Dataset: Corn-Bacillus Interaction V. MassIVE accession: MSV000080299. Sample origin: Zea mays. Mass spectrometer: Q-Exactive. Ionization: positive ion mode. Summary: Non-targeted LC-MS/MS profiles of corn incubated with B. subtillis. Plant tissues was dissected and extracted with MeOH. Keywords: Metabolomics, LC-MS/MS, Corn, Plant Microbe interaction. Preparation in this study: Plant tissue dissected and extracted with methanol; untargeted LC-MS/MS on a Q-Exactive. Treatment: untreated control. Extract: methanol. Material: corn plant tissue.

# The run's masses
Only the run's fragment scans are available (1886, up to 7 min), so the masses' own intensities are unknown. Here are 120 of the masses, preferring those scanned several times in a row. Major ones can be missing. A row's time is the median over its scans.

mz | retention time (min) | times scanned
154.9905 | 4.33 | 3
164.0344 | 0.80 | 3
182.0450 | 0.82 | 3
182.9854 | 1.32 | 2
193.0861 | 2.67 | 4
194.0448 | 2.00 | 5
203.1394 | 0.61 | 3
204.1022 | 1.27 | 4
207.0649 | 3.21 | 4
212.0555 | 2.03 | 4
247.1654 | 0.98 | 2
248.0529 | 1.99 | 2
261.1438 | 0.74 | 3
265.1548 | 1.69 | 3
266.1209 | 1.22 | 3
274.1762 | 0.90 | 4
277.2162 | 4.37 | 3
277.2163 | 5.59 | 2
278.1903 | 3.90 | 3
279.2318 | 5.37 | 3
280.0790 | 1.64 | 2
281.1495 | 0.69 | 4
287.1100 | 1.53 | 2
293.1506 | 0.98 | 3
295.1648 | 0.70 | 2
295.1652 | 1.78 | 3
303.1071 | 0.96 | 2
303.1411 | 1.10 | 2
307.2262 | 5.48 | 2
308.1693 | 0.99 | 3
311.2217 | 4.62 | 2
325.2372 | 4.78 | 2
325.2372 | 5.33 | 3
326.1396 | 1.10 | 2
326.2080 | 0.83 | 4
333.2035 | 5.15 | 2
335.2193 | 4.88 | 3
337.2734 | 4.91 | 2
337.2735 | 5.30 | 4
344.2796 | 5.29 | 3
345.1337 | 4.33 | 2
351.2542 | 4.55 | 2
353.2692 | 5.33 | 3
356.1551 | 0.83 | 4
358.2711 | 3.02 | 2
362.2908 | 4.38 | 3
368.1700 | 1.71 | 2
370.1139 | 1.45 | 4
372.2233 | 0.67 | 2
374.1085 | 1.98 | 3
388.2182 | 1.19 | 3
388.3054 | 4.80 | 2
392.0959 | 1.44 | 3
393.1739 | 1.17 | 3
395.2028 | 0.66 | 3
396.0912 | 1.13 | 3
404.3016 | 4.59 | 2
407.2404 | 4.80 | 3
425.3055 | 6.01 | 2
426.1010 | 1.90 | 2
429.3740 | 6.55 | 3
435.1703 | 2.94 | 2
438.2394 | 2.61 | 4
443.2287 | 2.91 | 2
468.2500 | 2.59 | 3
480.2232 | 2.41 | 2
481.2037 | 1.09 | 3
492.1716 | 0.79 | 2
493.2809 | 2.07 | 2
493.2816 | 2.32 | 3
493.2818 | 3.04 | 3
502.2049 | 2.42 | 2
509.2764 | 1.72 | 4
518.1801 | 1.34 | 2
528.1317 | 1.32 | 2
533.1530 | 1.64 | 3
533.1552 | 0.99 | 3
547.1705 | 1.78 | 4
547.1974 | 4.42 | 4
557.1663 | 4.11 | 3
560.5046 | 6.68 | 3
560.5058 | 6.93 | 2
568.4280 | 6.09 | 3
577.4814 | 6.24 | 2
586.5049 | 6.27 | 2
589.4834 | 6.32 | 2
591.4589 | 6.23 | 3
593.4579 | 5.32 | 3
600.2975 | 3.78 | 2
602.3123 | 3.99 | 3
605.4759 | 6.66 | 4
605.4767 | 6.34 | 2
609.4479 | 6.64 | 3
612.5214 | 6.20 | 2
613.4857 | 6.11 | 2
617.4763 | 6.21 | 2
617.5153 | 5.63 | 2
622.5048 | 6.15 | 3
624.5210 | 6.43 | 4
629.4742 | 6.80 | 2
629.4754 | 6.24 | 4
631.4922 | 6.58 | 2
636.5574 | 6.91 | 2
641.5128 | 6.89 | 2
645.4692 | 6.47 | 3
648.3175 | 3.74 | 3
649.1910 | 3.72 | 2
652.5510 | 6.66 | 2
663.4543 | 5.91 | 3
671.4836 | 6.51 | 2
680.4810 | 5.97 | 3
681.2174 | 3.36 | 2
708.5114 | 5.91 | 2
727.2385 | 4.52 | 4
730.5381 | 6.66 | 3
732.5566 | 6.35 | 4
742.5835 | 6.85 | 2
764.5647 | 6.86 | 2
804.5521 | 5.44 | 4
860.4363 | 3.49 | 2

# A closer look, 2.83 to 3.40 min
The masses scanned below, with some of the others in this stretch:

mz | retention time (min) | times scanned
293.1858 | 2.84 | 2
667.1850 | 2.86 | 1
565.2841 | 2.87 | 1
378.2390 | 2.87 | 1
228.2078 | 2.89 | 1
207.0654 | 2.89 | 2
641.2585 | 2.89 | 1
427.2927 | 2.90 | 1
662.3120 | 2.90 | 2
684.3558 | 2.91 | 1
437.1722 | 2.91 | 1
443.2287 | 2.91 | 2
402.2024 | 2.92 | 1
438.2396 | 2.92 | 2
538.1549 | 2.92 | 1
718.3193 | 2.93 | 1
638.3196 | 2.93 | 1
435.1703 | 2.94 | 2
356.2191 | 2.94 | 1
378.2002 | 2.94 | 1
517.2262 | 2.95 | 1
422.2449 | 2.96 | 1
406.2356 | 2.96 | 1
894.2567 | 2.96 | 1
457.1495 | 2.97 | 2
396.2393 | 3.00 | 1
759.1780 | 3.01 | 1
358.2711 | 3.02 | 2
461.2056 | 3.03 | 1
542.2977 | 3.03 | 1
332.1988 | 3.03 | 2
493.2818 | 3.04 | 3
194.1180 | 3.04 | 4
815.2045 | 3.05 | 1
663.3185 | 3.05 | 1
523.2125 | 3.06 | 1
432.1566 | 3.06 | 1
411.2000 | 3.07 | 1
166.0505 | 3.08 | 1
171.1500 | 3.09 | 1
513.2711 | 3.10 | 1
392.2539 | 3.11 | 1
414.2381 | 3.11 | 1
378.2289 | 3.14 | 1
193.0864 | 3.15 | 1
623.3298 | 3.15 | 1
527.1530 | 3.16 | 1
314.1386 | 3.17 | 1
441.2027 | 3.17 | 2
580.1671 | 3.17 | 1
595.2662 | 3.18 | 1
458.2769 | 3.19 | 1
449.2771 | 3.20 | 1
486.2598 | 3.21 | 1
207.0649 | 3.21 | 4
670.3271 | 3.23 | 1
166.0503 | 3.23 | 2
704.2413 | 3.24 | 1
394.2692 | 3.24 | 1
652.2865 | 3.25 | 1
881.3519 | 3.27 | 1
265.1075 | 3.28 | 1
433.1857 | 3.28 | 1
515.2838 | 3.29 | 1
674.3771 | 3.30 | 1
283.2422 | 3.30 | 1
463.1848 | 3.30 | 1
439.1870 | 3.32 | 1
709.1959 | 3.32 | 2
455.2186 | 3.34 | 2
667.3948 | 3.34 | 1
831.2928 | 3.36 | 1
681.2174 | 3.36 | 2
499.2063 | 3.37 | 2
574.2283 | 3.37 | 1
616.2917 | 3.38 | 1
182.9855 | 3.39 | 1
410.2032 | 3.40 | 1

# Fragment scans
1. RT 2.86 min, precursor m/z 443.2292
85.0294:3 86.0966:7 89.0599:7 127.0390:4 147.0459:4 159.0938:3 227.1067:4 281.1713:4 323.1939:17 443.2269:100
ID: Low-mass fragments fit 89.0599 C4H9O2+, 86.0966 C5H12N+, 85.0294 C4H5O2+. Often a marker: 89.0599 (polyethylene glycol unit), 86.0966 (leucine or isoleucine immonium); isomers are possible.

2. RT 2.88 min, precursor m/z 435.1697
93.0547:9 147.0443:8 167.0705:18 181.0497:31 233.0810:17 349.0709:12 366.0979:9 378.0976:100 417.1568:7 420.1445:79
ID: Low-mass fragments fit 93.0547 C3H9O3+.

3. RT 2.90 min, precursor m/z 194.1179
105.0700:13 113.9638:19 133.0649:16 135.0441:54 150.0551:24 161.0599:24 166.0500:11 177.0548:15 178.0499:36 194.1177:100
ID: Ion formula probably C11H16NO2+.

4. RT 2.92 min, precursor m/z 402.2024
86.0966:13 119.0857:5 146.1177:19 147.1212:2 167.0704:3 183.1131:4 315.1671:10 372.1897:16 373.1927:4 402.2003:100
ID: Low-mass fragments fit 119.0857 C9H11+, 86.0966 C5H12N+. Often a marker: 86.0966 (leucine or isoleucine immonium); isomers are possible.

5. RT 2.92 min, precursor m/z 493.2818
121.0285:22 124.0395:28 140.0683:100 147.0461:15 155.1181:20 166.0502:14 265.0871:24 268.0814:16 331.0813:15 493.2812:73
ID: Ion formula probably C28H37N4O4+. This scan alone may not settle the call.
Fragment ions: 493.2812 = C28H37N4O4+ precursor; 265.0871 = C17H13O3+; 166.0502 = C8H8NO3+; 155.1181 = C8H15N2O+; 124.0395 = C6H6NO2+; 121.0285 = C7H5O2+

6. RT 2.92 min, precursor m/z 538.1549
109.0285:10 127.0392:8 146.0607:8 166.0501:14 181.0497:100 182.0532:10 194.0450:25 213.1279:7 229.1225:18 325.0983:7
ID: Ion C24H28NO13+, likely [M+H]+ of C24H27NO13; structure open.
Fragment ions: 229.1225 = C15H17O2+; 213.1279 = C15H17O+; 194.0450 = C9H8NO4+; 181.0497 = C9H9O4+; 166.0501 = C8H8NO3+; 146.0607 = C9H8NO+; 127.0392 = C6H7O3+; 109.0285 = C6H5O2+

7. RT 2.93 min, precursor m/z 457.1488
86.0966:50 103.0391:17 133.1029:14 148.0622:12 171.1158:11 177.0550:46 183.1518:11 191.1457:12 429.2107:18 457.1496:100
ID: Low-mass fragments fit 103.0391 C4H7O3+, 86.0966 C5H12N+. Often a marker: 86.0966 (leucine or isoleucine immonium); isomers are possible.

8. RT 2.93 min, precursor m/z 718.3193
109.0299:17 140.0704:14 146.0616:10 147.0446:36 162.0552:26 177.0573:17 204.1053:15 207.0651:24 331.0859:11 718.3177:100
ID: Not annotated.

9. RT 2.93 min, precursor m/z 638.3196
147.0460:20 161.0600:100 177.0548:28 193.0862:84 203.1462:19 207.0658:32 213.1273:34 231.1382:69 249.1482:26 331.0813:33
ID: No annotation.

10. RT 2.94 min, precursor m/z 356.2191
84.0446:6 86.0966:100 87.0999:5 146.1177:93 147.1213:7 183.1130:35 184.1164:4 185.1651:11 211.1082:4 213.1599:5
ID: Ion formula probably C17H30N3O5+.
Ranked candidates for C17H29N3O5 [M+H]+: CCC(C)C(NC(=O)C(NC(=O)C1CCC(=O)N1)C(C)C)C(=O)OC (in silico): 0.06; COC(=O)C(CC(C)C)NC(=O)C(NC(=O)C1CCC(=O)N1)C(C)C (in silico): 0.04; other: 0.90
Fragment ions: 213.1599 = C11H21N2O2+; 185.1651 = C10H21N2O+; 183.1130 = C9H15N2O2+; 146.1177 = C7H16NO2+; 86.0966 = C5H12N+; 84.0446 = C4H6NO+

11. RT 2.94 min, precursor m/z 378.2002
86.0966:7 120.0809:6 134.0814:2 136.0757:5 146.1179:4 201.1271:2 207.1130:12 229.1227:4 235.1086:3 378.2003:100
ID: Low-mass fragments fit 146.1179 C7H16NO2+, 134.0814 C5H12NO3+, 120.0809 C8H10N+, 86.0966 C5H12N+. Often a marker: 120.0809 (phenylalanine immonium), 86.0966 (leucine or isoleucine immonium); isomers are possible.

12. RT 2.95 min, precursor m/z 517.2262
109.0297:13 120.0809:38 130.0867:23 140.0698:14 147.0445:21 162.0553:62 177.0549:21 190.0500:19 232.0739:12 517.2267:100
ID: Low-mass fragments fit 130.0867 C6H12NO2+, 120.0809 C8H10N+. Often a marker: 120.0809 (phenylalanine immonium); isomers are possible.

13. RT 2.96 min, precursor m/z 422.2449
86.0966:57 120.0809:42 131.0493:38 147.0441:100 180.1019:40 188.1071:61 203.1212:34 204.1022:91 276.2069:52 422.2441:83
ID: Ion formula probably C25H32N3O3+.
Fragment ions: 422.2441 = C25H32N3O3+ precursor; 276.2069 = C16H26N3O+; 204.1022 = C12H14NO2+; 188.1071 = C12H14NO+; 180.1019 = C10H14NO2+; 147.0441 = C9H7O2+; 131.0493 = C9H7O+; 120.0809 = C8H10N+; 86.0966 = C5H12N+

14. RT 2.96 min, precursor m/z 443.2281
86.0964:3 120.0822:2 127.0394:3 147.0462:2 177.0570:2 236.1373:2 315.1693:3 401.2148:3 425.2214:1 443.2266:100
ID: Low-mass fragments fit 127.0394 C6H7O3+, 86.0964 C5H12N+. Often a marker: 86.0964 (leucine or isoleucine immonium); isomers are possible.

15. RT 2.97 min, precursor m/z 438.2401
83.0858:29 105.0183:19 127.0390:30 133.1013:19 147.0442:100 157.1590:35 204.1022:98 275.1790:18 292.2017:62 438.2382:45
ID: Likely Dicoumaroyl Spermidine, O=C(C=Cc1ccc(O)cc1)NCCCCNCCCNC(=O)C=Cc1ccc(O)cc1 (C25H31N3O4, [M+H]+).
Ranked candidates for C25H31N3O4 [M+H]+: Dicoumaroyl Spermidine, O=C(C=Cc1ccc(O)cc1)NCCCCNCCCNC(=O)C=Cc1ccc(O)cc1: 0.72; O=C1CC(c2ccc(O)cc2)NCCCN(C(=O)C=Cc2ccc(O)cc2)CCCCN1: 0.07; other: 0.21
Fragment ions: 438.2382 = C25H32N3O4+ precursor; 292.2017 = C16H26N3O2+; 275.1790 = C21H23+; 204.1022 = C12H14NO2+ from *CCCNC(=O)C=Cc1ccc(O)cc1; 157.1590 = C10H21O+; 147.0442 = C9H7O2+ coumaroyl acylium; 133.1013 = C10H13+; 127.0390 = C6H7O3+; 105.0183 = C3H5O4+; 83.0858 = C6H11+

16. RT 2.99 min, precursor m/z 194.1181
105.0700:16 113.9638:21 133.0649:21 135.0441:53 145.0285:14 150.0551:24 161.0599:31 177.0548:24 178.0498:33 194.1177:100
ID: Ion formula probably C11H16NO2+.

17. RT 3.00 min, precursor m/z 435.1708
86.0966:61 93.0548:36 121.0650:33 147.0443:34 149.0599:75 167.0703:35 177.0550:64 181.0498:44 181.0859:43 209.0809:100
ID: Ranked ion formulas (unconfirmed): C20H27N4O5S+, score 0.08. Low-mass fragments fit 121.0650 C8H9O+, 93.0548 C3H9O3+, 86.0966 C5H12N+. Often a marker: 86.0966 (leucine or isoleucine immonium); isomers are possible.

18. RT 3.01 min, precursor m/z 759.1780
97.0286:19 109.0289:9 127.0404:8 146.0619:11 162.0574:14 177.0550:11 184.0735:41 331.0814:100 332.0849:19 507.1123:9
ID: Low-mass fragments fit 109.0289 C6H5O2+.

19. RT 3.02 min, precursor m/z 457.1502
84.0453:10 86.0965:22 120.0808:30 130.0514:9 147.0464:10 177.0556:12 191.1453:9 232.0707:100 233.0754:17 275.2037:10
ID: Low-mass fragments fit 120.0808 C8H10N+, 86.0965 C5H12N+, 84.0453 C4H6NO+. Often a marker: 120.0808 (phenylalanine immonium), 86.0965 (leucine or isoleucine immonium); isomers are possible.

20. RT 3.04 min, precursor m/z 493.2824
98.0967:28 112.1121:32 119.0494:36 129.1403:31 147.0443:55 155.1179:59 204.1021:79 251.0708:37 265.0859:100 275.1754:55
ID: Low-mass fragments fit 112.1121 C7H14N+, 98.0967 C6H12N+.

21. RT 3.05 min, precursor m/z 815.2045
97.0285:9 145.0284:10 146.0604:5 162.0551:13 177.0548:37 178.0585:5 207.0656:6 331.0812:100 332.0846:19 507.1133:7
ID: Likely COc1cc(-c2cc(=O)c3c(O)cc(OC4OC(C(=O)O)C(O)C(O)C4OC4OC(COC(=O)C=Cc5ccc(O)cc5)C(O)C(O)C4O)cc3o2)cc(OC)c1O or a close isomer (C38H38O20, [M+H]+). Class: Flavonoids.
Fragment ions: 507.1133 = C23H23O13+; 331.0812 = C17H15O7+; 207.0656 = C11H11O4+; 177.0548 = C10H9O3+; 145.0284 = C9H5O2+; 97.0285 = C5H5O2+

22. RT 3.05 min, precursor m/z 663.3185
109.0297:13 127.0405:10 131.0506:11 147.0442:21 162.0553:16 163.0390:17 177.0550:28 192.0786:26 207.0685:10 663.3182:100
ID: Unknown.

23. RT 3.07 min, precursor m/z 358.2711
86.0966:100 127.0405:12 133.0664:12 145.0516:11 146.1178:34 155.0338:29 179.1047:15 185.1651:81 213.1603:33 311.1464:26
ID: Ion C18H36N3O4+, likely [M+H]+ of C18H35N3O4; structure open. Class: Polypeptides.
Fragment ions: 213.1603 = C11H21N2O2+; 185.1651 = C10H21N2O+; 179.1047 = C9H13N3O+•; 155.0338 = C7H7O4+; 146.1178 = C7H16NO2+; 145.0516 = C9H7NO+•; 86.0966 = C5H12N+

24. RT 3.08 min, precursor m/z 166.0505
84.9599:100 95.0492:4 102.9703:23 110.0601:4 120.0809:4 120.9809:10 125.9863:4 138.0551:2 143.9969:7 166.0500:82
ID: Likely calcium adduct ion: CaC2H12N3O3+.

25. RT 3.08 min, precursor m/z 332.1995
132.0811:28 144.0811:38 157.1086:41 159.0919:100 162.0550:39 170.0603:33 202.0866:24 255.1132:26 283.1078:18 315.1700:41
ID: [M+H]+ of C18H25N3O3; a weak lead is COC(=O)C(CC(C)C)NC(=O)C(N)Cc1c[nH]c2ccccc12 or something close to it. Class: Carboxylic acids and derivatives.
Ranked candidates for C18H25N3O3 [M+H]+: COC(=O)C(CC(C)C)NC(=O)C(N)Cc1c[nH]c2ccccc12: 0.41; COC(=O)C(Cc1c[nH]c2ccccc12)NC(=O)C(N)CC(C)C: 0.11; other: 0.48
Fragment ions: 315.1700 = C18H23N2O3+ (loss of NH3); 255.1132 = C15H15N2O2+; 202.0866 = C12H12NO2+; 170.0603 = C11H8NO+; 162.0550 = C9H8NO2+; 159.0919 = C10H11N2+; 144.0811 = C10H10N+; 132.0811 = C9H10N+

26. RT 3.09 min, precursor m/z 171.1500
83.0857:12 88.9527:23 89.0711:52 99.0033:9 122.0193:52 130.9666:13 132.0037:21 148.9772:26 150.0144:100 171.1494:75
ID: Ion formula probably C9H19N2O+. The call may need more than this one scan. Some main peaks are unassigned, so the spectrum may be mixed.

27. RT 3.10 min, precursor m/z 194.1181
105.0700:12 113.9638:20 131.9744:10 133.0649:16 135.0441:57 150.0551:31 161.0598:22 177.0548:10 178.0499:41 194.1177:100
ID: Ion C11H16NO2+, likely [M+H]+ of C11H15NO2; structure open.

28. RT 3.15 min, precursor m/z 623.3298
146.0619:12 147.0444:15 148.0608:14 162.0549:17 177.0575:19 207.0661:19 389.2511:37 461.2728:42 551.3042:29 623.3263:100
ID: No confident match or formula.

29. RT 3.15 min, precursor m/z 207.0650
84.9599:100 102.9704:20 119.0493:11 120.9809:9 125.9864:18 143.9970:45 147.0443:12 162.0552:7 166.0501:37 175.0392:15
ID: Likely calcium adduct ion: CaC5H15N2O4+.

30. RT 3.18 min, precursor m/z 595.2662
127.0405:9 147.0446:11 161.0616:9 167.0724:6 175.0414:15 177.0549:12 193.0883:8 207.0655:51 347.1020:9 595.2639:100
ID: Unassigned.

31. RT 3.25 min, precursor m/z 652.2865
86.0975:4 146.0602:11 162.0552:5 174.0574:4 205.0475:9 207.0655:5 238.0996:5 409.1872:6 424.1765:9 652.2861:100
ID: Not annotated.

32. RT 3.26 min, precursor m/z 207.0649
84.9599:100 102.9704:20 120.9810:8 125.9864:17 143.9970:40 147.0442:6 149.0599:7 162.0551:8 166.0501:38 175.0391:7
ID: Likely calcium adduct ion: CaC5H15N2O4+.

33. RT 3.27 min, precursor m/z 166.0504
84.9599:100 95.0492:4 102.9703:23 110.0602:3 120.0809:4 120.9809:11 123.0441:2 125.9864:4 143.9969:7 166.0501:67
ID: Likely calcium adduct ion: CaC2H12N3O3+.

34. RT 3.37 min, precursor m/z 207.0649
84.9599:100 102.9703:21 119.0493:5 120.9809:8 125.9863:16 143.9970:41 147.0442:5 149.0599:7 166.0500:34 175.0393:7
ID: Likely calcium adduct ion: CaC5H15N2O4+. Possibly formed in the source.

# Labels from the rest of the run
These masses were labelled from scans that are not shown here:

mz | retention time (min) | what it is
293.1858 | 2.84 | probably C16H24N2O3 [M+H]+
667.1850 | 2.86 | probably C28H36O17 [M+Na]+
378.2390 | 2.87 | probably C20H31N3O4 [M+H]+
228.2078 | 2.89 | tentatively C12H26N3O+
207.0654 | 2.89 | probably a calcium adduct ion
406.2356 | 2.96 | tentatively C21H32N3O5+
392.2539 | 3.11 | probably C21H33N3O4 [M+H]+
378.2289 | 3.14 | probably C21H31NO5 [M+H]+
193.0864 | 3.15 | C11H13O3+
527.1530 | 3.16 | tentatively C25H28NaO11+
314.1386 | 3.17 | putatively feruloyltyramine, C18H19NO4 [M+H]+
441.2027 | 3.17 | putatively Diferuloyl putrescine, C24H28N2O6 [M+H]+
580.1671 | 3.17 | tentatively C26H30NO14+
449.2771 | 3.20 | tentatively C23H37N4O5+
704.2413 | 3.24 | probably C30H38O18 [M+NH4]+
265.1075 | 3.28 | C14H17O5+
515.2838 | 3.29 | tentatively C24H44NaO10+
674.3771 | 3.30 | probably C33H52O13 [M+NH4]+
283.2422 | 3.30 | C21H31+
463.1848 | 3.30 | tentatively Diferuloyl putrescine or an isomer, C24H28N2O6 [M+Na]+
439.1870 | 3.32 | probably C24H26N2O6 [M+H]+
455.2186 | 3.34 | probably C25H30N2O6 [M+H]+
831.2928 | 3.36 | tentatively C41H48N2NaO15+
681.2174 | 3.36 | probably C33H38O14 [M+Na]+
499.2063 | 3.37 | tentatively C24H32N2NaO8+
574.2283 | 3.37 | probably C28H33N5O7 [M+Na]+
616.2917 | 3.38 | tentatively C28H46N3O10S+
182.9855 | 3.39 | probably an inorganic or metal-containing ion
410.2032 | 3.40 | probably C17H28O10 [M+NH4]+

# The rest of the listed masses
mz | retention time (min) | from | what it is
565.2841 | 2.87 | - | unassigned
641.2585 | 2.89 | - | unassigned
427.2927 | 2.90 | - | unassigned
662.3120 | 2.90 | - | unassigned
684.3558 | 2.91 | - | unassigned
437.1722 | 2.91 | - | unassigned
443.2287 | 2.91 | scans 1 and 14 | unassigned
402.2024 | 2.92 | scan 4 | unassigned
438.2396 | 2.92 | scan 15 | likely Dicoumaroyl Spermidine, C25H31N3O4 [M+H]+
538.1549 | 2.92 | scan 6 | probably C24H27NO13 [M+H]+
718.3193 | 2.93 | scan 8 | unassigned
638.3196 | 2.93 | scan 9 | unassigned
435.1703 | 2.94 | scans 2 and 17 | unassigned
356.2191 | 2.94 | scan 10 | tentatively C17H30N3O5+
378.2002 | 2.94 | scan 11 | unassigned
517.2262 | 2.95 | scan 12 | unassigned
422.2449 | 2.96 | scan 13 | tentatively C25H32N3O3+
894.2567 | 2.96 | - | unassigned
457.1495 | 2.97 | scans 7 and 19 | unassigned
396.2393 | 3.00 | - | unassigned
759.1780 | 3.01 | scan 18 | unassigned
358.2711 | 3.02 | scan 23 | probably C18H35N3O4 [M+H]+
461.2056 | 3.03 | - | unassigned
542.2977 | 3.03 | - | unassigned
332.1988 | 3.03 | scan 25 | tentatively COC(=O)C(CC(C)C)NC(=O)C(N)Cc1c[nH]c2ccccc12 or an isomer, C18H25N3O3 [M+H]+
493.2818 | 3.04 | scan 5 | tentatively C28H37N4O4+
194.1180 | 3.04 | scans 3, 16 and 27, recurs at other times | probably C11H15NO2 [M+H]+ (perhaps background, or a peak's tail)
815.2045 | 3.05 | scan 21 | likely COc1cc(-c2cc(=O)c3c(O)cc(OC4OC(C(=O)O)C(O)C(O)C4OC4OC(COC(=O)C=Cc5ccc(O)cc5)C(O)C(O)C4O)cc3o2)cc(OC)c1O or an isomer, C38H38O20 [M+H]+
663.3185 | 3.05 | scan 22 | unassigned
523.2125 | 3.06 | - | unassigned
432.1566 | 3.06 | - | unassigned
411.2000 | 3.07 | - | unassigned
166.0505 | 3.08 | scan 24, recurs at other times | probably a calcium adduct ion (perhaps background, or a peak's tail)
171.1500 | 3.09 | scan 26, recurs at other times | tentatively C9H19N2O+ (the spectrum may be mixed) (perhaps background, or a peak's tail)
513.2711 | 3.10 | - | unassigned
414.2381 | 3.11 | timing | probably [M+Na]+ of the molecule that gives 392.2539 (C21H33N3O4)
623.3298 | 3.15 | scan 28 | unassigned
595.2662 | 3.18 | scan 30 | unassigned
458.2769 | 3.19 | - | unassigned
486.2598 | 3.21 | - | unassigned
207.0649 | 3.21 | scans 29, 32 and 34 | probably a calcium adduct ion
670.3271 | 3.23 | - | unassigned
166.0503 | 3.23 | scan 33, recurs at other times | probably a calcium adduct ion (perhaps background, or a peak's tail)
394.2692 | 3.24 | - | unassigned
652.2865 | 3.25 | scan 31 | unassigned
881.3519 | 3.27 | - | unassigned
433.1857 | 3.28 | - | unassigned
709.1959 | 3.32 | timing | probably [M+Na]+ of the molecule that gives 704.2413 (C30H38O18)
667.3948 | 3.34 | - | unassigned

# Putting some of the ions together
- At 3.11 min, 2 masses probably come from one molecule, C21H33N3O4: 392.2539 [M+H]+ and 414.2381 [M+Na]+.
- At 3.24 min, 2 masses probably come from one molecule, C30H38O18: 704.2413 [M+NH4]+ and 709.1959 [M+Na]+.